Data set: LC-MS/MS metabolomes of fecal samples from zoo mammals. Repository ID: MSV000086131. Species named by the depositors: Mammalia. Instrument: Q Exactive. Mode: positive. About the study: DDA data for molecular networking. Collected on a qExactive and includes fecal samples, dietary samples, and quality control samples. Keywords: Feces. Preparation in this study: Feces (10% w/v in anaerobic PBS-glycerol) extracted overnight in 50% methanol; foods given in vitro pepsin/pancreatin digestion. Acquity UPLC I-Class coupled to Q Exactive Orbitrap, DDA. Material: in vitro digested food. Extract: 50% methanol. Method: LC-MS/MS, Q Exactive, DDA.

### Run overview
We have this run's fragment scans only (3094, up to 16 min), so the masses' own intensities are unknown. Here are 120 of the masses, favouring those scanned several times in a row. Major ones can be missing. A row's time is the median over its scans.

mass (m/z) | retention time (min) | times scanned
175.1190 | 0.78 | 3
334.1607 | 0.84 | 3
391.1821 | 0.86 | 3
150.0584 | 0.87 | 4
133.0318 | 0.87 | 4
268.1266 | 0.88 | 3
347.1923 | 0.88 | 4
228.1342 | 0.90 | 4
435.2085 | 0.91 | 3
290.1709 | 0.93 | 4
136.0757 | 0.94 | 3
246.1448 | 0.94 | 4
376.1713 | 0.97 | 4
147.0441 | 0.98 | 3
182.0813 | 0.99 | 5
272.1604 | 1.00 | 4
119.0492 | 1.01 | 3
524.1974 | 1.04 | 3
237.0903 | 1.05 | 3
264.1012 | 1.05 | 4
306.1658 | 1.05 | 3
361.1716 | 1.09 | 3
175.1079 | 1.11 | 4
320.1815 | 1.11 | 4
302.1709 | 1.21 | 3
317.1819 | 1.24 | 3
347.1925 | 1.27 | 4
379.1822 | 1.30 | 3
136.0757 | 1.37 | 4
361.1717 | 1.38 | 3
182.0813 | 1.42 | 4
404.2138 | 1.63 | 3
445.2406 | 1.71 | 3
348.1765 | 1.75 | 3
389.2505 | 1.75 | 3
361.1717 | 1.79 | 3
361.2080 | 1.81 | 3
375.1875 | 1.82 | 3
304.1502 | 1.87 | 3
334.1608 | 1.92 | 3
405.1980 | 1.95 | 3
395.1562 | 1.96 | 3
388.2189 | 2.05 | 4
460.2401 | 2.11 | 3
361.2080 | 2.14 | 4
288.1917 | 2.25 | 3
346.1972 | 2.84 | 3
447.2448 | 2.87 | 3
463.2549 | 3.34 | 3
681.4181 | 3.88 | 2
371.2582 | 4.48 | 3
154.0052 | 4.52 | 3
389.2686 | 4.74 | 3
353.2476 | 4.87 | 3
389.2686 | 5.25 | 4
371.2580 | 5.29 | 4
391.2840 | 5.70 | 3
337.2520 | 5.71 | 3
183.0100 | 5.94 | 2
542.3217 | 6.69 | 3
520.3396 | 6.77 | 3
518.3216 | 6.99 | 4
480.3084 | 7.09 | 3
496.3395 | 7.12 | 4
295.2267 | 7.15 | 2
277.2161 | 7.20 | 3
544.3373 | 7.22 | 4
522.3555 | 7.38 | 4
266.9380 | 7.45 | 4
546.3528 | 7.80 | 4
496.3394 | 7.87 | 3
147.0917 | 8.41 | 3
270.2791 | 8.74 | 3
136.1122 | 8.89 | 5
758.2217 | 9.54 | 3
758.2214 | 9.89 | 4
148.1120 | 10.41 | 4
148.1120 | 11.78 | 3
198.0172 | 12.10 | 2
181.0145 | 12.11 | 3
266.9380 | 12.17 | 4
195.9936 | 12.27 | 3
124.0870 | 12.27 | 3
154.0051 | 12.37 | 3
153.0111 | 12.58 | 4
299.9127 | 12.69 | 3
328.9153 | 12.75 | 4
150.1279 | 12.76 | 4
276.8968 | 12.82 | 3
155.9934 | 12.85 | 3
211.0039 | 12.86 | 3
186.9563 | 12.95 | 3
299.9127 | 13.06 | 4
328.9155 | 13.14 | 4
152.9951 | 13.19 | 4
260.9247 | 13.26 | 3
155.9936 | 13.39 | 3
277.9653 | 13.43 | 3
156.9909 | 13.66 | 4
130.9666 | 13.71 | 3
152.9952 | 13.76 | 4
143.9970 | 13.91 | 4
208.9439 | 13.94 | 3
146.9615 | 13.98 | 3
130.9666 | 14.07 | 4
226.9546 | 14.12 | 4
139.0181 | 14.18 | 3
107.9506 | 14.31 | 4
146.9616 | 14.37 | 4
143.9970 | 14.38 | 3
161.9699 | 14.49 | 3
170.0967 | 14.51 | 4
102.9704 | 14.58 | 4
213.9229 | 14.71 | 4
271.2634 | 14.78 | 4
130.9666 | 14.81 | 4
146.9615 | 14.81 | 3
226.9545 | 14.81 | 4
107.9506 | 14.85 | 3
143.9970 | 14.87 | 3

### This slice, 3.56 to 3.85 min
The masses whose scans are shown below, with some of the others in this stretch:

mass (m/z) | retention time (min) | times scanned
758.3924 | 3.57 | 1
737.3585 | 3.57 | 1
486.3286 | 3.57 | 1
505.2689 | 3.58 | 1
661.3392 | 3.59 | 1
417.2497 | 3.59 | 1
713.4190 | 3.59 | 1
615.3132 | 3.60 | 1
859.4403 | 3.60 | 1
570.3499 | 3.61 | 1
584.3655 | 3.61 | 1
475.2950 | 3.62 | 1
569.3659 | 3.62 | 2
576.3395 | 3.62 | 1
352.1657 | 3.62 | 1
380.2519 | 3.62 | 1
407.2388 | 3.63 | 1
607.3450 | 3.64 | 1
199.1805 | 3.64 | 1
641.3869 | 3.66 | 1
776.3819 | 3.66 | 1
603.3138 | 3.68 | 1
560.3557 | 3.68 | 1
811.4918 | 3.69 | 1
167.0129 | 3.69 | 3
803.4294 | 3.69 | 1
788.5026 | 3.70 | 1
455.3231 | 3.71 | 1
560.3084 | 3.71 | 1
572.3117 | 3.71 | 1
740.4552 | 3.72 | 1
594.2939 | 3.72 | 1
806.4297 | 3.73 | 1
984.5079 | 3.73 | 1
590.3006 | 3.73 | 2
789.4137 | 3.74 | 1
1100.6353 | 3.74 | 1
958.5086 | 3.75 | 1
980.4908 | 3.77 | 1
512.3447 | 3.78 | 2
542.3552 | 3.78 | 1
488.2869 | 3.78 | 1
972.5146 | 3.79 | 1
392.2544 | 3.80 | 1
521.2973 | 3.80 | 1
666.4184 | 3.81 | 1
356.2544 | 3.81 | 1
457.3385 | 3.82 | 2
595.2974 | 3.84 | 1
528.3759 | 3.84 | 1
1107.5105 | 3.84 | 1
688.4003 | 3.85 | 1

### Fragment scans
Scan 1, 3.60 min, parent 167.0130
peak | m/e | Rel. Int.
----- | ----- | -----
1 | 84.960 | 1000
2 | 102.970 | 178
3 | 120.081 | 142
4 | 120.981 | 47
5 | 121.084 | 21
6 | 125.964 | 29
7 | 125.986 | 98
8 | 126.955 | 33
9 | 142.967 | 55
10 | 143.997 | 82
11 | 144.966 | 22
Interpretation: Likely calcium adduct ion: CaC5H7N2O2+. (p = 0.86)

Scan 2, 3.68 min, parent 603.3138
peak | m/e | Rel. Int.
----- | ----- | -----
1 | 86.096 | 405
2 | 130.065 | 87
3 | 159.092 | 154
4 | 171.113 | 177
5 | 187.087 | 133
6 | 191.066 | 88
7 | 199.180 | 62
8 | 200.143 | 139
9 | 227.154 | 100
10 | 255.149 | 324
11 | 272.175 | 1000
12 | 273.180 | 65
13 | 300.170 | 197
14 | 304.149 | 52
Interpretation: Ion formula C29H43N6O8+; adduct and structure open. (p = 1.00). Class: Polypeptides.
Annotated peaks:
  304.149 C12H22N3O6+
  300.170 C17H22N3O2+
  272.175 C16H22N3O+
  255.149 C16H19N2O+
  227.154 C15H19N2+
  200.143 C14H18N+
  199.180 C11H23N2O+
  191.066 C6H11N2O5+
  187.087 C11H11N2O+
  171.113 C8H15N2O2+
  159.092 C10H11N2+
  130.065 C9H8N+
  86.096 C5H12N+

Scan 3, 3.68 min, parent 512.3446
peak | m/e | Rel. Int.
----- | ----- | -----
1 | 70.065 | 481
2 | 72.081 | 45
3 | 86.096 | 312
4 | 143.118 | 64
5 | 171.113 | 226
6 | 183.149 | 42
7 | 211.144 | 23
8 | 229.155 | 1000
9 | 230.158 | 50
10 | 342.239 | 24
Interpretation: Ion formula C25H46N5O6+; adduct and structure open. (p = 0.99).
Annotated peaks:
  229.155 C11H21N2O3+
  183.149 C10H19N2O+
  171.113 C8H15N2O2+
  143.118 C7H15N2O+
  86.096 C5H12N+
  72.081 C4H10N+
  70.065 C4H8N+

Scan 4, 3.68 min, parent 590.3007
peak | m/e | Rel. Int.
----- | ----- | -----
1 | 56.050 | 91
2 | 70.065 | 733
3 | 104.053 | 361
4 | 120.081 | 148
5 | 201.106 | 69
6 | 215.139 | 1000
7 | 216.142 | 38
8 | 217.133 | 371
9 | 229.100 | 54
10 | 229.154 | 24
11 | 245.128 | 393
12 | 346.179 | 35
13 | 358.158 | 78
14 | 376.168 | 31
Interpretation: Likely formula C29H43N5O6S ([M+H]+, ion C29H44N5O6S+). (p = 0.98). Class: Polypeptides.
Annotated peaks:
  358.158 C19H24N3O2S+
  245.128 C14H17N2O2+
  217.133 C13H17N2O+
  215.139 C10H19N2O3+
  201.106 C9H17N2OS+
  120.081 C8H10N+
  104.053 C4H10NS+
  70.065 C4H8N+
  56.050 C3H6N+
Ranked candidates for C29H43N5O6S [M+H]+:
  CSCCC(N)C(=O)N1CCCC1C(=O)NC(Cc1ccccc1)C(=O)N1CCCC1C(=O)NC(C(=O)O)C(C)C (in silico), p=14%
  CSCCC(NC(=O)C1CCCN1C(=O)C(N)Cc1ccccc1)C(=O)N1CCCC1C(=O)NC(C(=O)O)C(C)C (in silico), p=4%
  something else, p=82%

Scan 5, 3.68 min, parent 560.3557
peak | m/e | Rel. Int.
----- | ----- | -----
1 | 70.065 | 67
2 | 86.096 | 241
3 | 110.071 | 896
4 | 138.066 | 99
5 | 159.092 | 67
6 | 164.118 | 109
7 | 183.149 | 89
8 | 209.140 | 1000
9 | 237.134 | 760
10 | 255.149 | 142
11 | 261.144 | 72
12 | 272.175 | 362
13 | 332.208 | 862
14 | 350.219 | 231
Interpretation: Tentative composition C28H46N7O5+. (p = 0.78).
Annotated peaks:
  350.219 C17H28N5O3+
  332.208 C17H26N5O2+
  272.175 C16H22N3O+
  261.144 C11H21N2O5+
  255.149 C16H19N2O+
  237.134 C11H17N4O2+
  209.140 C10H17N4O+
  183.149 C10H19N2O+
  164.118 C9H14N3+
  159.092 C10H11N2+
  138.066 C6H8N3O+
  110.071 C5H8N3+
  86.096 C5H12N+
  70.065 C4H8N+

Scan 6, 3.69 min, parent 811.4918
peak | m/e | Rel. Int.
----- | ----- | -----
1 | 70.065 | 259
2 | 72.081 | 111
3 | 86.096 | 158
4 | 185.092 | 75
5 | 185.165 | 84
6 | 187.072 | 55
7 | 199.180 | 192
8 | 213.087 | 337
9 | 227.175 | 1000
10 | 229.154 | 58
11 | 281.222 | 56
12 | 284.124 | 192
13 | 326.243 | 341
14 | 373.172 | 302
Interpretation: Fragments with one fitting formula: 86.096 C5H12N+, 72.081 C4H10N+, 70.065 C4H8N+. Commonly read as 86.096 (leucine or isoleucine immonium), 70.065 (proline immonium), though other structures fit.

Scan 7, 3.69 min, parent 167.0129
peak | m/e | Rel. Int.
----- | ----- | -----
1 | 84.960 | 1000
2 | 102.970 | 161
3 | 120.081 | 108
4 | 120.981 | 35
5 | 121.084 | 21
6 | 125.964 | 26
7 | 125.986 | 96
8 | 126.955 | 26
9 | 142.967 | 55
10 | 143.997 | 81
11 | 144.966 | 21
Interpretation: Likely calcium adduct ion: CaC5H7N2O2+. (p = 0.86)

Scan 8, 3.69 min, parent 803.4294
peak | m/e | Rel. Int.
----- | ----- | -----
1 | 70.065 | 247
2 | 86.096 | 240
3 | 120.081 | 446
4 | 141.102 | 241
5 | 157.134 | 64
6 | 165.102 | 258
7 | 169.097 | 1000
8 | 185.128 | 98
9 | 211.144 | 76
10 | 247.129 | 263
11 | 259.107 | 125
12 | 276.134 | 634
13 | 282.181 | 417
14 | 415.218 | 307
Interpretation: Tentative composition C38H59N8O11+. (p = 0.52).
Annotated peaks:
  282.181 C14H24N3O3+
  276.134 C14H18N3O3+
  259.107 C14H15N2O3+
  247.129 C10H19N2O5+
  211.144 C11H19N2O2+
  185.128 C9H17N2O2+
  169.097 C8H13N2O2+
  165.102 C9H13N2O+
  157.134 C8H17N2O+
  141.102 C7H13N2O+
  120.081 C8H10N+
  86.096 C5H12N+
  70.065 C4H8N+

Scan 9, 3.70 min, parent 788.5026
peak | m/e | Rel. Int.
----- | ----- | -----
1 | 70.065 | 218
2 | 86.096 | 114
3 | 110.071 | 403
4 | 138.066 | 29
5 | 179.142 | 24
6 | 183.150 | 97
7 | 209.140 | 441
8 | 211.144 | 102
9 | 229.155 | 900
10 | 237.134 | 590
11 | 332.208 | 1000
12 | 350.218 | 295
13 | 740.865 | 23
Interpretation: Fragments with one fitting formula: 110.071 C5H8N3+, 86.096 C5H12N+, 70.065 C4H8N+. Commonly read as 110.071 (histidine immonium), 70.065 (proline immonium), though other structures fit.

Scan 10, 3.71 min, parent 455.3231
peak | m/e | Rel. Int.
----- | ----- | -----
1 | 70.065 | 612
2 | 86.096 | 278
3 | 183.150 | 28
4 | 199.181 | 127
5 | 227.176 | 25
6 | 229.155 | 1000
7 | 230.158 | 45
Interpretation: Ion formula C23H43N4O5+; adduct and structure open. (p = 1.00).
Annotated peaks:
  229.155 C11H21N2O3+
  199.181 C11H23N2O+
  86.096 C5H12N+
  70.065 C4H8N+

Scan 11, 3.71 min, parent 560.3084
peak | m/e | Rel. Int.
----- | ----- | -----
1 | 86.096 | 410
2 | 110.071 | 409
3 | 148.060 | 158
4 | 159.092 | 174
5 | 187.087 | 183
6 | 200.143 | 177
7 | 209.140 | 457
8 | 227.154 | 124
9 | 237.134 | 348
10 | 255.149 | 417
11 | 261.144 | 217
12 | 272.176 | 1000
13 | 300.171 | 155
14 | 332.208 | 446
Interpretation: Tentative composition C28H42N5O7+. (p = 0.54).
Annotated peaks:
  332.208 C17H26N5O2+
  300.171 C17H22N3O2+
  272.176 C16H22N3O+
  261.144 C11H21N2O5+
  255.149 C16H19N2O+
  237.134 C11H17N4O2+
  227.154 C15H19N2+
  209.140 C10H17N4O+
  200.143 C14H18N+
  187.087 C11H11N2O+
  159.092 C10H11N2+
  148.060 C5H10NO4+
  110.071 C5H8N3+
  86.096 C5H12N+

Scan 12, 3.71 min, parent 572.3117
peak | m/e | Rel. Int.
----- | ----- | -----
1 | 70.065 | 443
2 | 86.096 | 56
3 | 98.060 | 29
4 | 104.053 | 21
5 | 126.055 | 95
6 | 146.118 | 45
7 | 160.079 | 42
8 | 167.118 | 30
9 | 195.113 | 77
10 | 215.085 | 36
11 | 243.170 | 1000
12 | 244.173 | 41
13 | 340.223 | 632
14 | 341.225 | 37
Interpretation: Tentative formulas, best first: C34H42N3O5+ 0.41. Fragments with one fitting formula: 126.055 C6H8NO2+, 86.096 C5H12N+, 70.065 C4H8N+. Commonly read as 70.065 (proline immonium), though other structures fit.

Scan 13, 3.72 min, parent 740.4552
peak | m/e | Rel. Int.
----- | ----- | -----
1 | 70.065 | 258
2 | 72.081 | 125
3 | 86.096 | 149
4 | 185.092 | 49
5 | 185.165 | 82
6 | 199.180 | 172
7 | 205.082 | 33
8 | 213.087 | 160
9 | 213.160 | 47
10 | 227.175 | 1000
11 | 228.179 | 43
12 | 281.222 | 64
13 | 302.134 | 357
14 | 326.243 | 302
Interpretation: Fragments with one fitting formula: 86.096 C5H12N+, 72.081 C4H10N+, 70.065 C4H8N+. Commonly read as 70.065 (proline immonium), though other structures fit.

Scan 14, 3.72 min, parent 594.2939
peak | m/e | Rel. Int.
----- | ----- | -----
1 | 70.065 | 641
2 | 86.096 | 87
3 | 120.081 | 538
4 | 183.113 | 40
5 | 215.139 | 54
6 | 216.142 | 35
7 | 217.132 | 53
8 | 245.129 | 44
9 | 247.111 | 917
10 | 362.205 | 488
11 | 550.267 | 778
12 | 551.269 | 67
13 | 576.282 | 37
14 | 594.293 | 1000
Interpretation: Tentative composition C28H44N5O7S+. This scan alone may not settle the call. (p = 0.68).
Annotated peaks:
  594.293 C28H44N5O7S+ precursor
  245.129 C14H17N2O2+
  215.139 C10H19N2O3+
  183.113 C9H15N2O2+
  120.081 C8H10N+
  86.096 C5H12N+
  70.065 C4H8N+

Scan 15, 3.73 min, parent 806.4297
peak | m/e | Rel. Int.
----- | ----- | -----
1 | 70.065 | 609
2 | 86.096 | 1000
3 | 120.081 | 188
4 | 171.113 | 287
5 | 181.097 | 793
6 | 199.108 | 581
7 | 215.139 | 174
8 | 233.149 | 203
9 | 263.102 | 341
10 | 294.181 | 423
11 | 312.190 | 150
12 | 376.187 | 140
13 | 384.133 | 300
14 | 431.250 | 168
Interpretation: Fragments with one fitting formula: 171.113 C8H15N2O2+, 120.081 C8H10N+, 86.096 C5H12N+, 70.065 C4H8N+. Commonly read as 120.081 (phenylalanine immonium), 86.096 (leucine or isoleucine immonium), 70.065 (proline immonium), though other structures fit.

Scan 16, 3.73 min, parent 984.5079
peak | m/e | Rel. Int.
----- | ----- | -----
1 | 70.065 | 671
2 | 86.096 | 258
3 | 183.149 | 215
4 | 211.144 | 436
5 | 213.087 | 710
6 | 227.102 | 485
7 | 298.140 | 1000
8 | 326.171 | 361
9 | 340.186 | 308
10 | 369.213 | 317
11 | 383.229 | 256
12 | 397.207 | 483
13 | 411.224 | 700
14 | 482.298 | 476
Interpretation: Fragments with one fitting formula: 86.096 C5H12N+, 70.065 C4H8N+. Commonly read as 86.096 (leucine or isoleucine immonium), 70.065 (proline immonium), though other structures fit.

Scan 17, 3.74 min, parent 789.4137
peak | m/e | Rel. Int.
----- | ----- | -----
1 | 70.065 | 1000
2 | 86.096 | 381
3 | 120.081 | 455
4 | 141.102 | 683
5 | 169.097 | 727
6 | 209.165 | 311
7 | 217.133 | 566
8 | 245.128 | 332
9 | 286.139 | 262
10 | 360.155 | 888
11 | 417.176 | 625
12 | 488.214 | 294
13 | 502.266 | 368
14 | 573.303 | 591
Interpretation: Tentative composition C37H57N8O11+. (p = 0.50).
Annotated peaks:
  502.266 C25H36N5O6+
  488.214 C23H30N5O7+
  360.155 C18H22N3O5+
  286.139 C12H20N3O5+
  245.128 C14H17N2O2+
  217.133 C13H17N2O+
  209.165 C12H21N2O+
  169.097 C8H13N2O2+
  141.102 C7H13N2O+
  120.081 C8H10N+
  86.096 C5H12N+
  70.065 C4H8N+

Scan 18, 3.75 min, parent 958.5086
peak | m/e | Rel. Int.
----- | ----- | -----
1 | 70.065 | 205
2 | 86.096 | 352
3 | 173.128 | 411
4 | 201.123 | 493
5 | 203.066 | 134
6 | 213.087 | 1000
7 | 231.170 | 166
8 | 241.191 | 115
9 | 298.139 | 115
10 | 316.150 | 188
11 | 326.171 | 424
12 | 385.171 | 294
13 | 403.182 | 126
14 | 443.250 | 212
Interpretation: Tentative composition C42H72N9O16+. (p = 0.78).
Annotated peaks:
  326.171 C15H24N3O5+
  316.150 C13H22N3O6+
  298.139 C13H20N3O5+
  241.191 C13H25N2O2+
  231.170 C11H23N2O3+
  213.087 C9H13N2O4+
  203.066 C7H11N2O5+
  201.123 C9H17N2O3+
  173.128 C8H17N2O2+
  86.096 C5H12N+
  70.065 C4H8N+

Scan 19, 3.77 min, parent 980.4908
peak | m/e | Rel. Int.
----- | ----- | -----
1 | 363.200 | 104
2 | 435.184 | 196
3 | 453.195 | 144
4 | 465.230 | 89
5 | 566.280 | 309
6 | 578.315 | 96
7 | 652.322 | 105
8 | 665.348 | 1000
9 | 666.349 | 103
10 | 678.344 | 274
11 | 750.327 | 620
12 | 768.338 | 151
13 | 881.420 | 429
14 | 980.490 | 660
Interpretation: Tentative composition C42H71N9NaO16+. (p = 0.61).
Annotated peaks:
  980.490 C42H71N9NaO16+ precursor
  881.420 C37H62N8NaO15+ (loss of C5H9NO)
  652.322 C22H47N9NaO12+

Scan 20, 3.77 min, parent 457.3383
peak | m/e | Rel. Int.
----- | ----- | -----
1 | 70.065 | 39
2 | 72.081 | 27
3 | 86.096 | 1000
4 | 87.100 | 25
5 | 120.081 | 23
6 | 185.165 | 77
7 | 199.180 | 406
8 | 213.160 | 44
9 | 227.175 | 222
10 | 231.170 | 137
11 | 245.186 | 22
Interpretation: Ion formula C23H45N4O5+; adduct and structure open. (p = 1.00).
Annotated peaks:
  231.170 C11H23N2O3+
  227.175 C12H23N2O2+
  213.160 C11H21N2O2+
  199.180 C11H23N2O+
  185.165 C10H21N2O+
  86.096 C5H12N+

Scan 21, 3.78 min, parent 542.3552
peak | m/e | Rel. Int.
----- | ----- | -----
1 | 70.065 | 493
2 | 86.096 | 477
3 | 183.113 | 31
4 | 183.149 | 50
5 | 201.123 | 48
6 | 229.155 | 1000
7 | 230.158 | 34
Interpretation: Ion formula C26H48N5O7+; adduct and structure open. (p = 0.98). Class: Polypeptides.
Annotated peaks:
  229.155 C11H21N2O3+
  201.123 C9H17N2O3+
  183.149 C10H19N2O+
  86.096 C5H12N+
  70.065 C4H8N+

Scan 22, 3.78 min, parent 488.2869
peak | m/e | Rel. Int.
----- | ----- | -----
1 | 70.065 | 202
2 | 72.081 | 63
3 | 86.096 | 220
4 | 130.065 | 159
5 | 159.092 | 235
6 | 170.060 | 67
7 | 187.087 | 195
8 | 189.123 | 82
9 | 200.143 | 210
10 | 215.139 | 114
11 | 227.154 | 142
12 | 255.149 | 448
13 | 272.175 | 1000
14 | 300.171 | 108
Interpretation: Likely formula C25H37N5O5 ([M+H]+, ion C25H38N5O5+). (p = 1.00). Class: Polypeptides.
Annotated peaks:
  300.171 C17H22N3O2+
  272.175 C16H22N3O+
  255.149 C16H19N2O+
  227.154 C15H19N2+
  215.139 C10H19N2O3+
  200.143 C14H18N+
  189.123 C8H17N2O3+
  187.087 C11H11N2O+
  170.060 C11H8NO+
  159.092 C10H11N2+
  130.065 C9H8N+
  86.096 C5H12N+
  72.081 C4H10N+
  70.065 C4H8N+
Ranked candidates for C25H37N5O5 [M+H]+:
  CC(C)CC(NC(=O)C(N)Cc1c[nH]c2ccccc12)C(=O)NC(CC(C)C)C(=O)NCC(=O)O (in silico), p=6%
  CCC(C)C(NC(=O)C(N)Cc1c[nH]c2ccccc12)C(=O)NC(CC(C)C)C(=O)NCC(=O)O (in silico), p=5%
  something else, p=89%

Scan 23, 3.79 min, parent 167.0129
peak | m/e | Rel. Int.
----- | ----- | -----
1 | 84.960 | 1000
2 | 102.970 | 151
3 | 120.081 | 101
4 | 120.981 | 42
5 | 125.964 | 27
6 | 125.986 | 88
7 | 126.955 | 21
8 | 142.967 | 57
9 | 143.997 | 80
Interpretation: Likely inorganic or metal-containing ion. (p = 0.80)

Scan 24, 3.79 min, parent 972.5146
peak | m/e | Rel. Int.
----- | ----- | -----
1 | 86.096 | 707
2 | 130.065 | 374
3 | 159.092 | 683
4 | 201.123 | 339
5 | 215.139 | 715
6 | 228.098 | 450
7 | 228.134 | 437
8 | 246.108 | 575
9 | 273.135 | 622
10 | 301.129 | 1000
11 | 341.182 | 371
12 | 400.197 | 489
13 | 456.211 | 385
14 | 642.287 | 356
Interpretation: Tentative composition C45H70N11O13+. (p = 0.59).
Annotated peaks:
  456.211 C20H26N9O4+
  341.182 C15H25N4O5+
  301.129 C15H17N4O3+
  273.135 C14H17N4O2+
  246.108 C9H16N3O5+
  228.134 C10H18N3O3+
  228.098 C9H14N3O4+
  215.139 C10H19N2O3+
  201.123 C9H17N2O3+
  159.092 C10H11N2+
  130.065 C9H8N+
  86.096 C5H12N+

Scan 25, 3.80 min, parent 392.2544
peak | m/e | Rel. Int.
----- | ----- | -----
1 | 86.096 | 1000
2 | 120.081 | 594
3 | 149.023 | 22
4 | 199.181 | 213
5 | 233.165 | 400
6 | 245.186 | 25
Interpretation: [M+H]+ of C21H33N3O4; a weak lead is Leu-Leu-Phe, CC(C)CC(N)C(=O)NC(CC(C)C)C(=O)NC(Cc1ccccc1)C(=O)O or something close to it. (p = 0.52). Class: Polypeptides.
Annotated peaks:
  233.165 C14H21N2O+
  199.181 C11H23N2O+
  120.081 C8H10N+
  86.096 C5H12N+
Ranked candidates for C21H33N3O4 [M+H]+:
  Leu-Leu-Phe, CC(C)CC(N)C(=O)NC(CC(C)C)C(=O)NC(Cc1ccccc1)C(=O)O, p=21%
  Ile-Leu-Phe, CCC(C)C(N)C(=O)NC(CC(C)C)C(=O)NC(Cc1ccccc1)C(=O)O, p=5%
  Leu-Ile-Phe, CCC(C)C(NC(=O)C(N)CC(C)C)C(=O)NC(Cc1ccccc1)C(=O)O, p=5%
  Ile-Ile-Phe, CCC(C)C(N)C(=O)NC(C(=O)NC(Cc1ccccc1)C(=O)O)C(C)CC, p=4%
  something else, p=65%

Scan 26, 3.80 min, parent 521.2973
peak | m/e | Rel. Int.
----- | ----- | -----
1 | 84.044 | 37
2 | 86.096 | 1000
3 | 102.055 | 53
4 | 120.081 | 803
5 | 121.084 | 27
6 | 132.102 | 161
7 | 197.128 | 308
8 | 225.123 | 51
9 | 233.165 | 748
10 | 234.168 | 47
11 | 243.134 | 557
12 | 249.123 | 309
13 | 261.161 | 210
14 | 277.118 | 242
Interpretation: Ion formula C26H41N4O7+; adduct and structure open. (p = 0.99).
Annotated peaks:
  277.118 C14H17N2O4+
  249.123 C13H17N2O3+
  243.134 C11H19N2O4+
  233.165 C14H21N2O+
  225.123 C11H17N2O3+
  197.128 C10H17N2O2+
  132.102 C6H14NO2+
  120.081 C8H10N+
  102.055 C4H8NO2+
  86.096 C5H12N+

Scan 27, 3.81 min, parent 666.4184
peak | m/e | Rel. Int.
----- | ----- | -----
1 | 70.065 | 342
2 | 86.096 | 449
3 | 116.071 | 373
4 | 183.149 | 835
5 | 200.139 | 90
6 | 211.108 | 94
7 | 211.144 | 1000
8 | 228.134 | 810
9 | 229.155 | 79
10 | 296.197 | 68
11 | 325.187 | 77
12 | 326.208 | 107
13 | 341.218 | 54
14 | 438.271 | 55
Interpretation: Tentative composition C32H56N7O8+. (p = 0.59).
Annotated peaks:
  438.271 C21H36N5O5+
  341.218 C16H29N4O4+
  325.187 C15H25N4O4+
  296.197 C15H26N3O3+
  229.155 C11H21N2O3+
  228.134 C10H18N3O3+
  211.144 C11H19N2O2+
  211.108 C10H15N2O3+
  200.139 C9H18N3O2+
  183.149 C10H19N2O+
  116.071 C5H10NO2+
  86.096 C5H12N+
  70.065 C4H8N+

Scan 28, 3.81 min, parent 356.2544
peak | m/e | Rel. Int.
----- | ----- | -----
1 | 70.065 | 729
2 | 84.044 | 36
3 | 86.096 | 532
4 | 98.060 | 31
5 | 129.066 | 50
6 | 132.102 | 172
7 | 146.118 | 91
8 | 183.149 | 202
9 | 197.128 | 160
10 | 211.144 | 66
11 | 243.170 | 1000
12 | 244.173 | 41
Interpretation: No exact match. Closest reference: diprotin A, CCC(C)C(N)C(=O)N1CCCC1C(=O)NC(C(=O)O)C(C)CC ([M+H]+ 342.2387), shifted by +14.0157 (+CH2). That gives C18H33N3O4 ([M+H]+). Most simply one more CH2 (methylated form or homolog), position undetermined.
Annotated peaks:
  243.170 C12H23N2O3+
  211.144 C11H19N2O2+
  183.149 C10H19N2O+
  146.118 C7H16NO2+
  132.102 C6H14NO2+
  98.060 C5H8NO+
  86.096 C5H12N+
  84.044 C4H6NO+
  70.065 C4H8N+

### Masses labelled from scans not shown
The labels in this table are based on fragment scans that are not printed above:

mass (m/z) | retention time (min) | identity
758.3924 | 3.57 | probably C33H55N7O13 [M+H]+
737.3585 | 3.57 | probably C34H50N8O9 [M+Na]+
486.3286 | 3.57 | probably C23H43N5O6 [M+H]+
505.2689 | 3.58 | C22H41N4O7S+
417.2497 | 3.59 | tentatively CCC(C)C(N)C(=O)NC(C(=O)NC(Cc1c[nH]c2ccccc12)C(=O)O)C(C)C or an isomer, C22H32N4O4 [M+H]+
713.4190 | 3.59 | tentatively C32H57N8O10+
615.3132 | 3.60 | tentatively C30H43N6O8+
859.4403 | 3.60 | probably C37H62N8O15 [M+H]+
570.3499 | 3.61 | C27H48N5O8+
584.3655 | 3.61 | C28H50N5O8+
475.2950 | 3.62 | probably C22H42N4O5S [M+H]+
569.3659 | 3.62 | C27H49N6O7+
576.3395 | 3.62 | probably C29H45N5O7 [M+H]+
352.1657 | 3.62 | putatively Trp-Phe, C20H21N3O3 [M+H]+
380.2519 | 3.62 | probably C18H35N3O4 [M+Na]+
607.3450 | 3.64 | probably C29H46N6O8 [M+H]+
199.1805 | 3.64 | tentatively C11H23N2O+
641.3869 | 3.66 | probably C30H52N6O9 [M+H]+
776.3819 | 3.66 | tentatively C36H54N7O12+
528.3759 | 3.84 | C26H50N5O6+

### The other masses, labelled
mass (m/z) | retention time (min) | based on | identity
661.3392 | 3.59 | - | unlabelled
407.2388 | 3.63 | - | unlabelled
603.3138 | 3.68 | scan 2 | C29H43N6O8+
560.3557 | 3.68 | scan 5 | tentatively C28H46N7O5+
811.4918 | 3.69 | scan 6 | unlabelled
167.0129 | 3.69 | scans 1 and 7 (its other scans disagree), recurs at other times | probably a calcium adduct ion (perhaps background, or a peak's tail)
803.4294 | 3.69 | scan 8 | tentatively C38H59N8O11+
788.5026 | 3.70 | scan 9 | unlabelled
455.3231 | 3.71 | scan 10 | C23H43N4O5+
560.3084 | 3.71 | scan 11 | tentatively C28H42N5O7+
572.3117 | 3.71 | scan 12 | unlabelled
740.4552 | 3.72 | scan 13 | unlabelled
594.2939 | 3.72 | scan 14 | tentatively C28H44N5O7S+
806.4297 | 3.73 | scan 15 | unlabelled
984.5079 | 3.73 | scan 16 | unlabelled
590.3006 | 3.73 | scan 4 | probably C29H43N5O6S [M+H]+
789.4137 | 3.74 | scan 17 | tentatively C37H57N8O11+
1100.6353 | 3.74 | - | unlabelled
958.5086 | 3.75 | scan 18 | tentatively C42H72N9O16+
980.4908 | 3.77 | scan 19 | tentatively C42H71N9NaO16+
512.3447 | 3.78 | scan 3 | C25H46N5O6+
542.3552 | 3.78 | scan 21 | C26H48N5O7+
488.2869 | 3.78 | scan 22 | probably C25H37N5O5 [M+H]+
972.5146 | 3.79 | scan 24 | tentatively C45H70N11O13+
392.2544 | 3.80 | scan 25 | tentatively Leu-Leu-Phe or an isomer, C21H33N3O4 [M+H]+
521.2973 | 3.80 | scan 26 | C26H41N4O7+
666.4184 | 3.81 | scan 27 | tentatively C32H56N7O8+
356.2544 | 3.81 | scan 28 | probably C18H33N3O4 [M+H]+
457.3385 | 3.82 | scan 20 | C23H45N4O5+
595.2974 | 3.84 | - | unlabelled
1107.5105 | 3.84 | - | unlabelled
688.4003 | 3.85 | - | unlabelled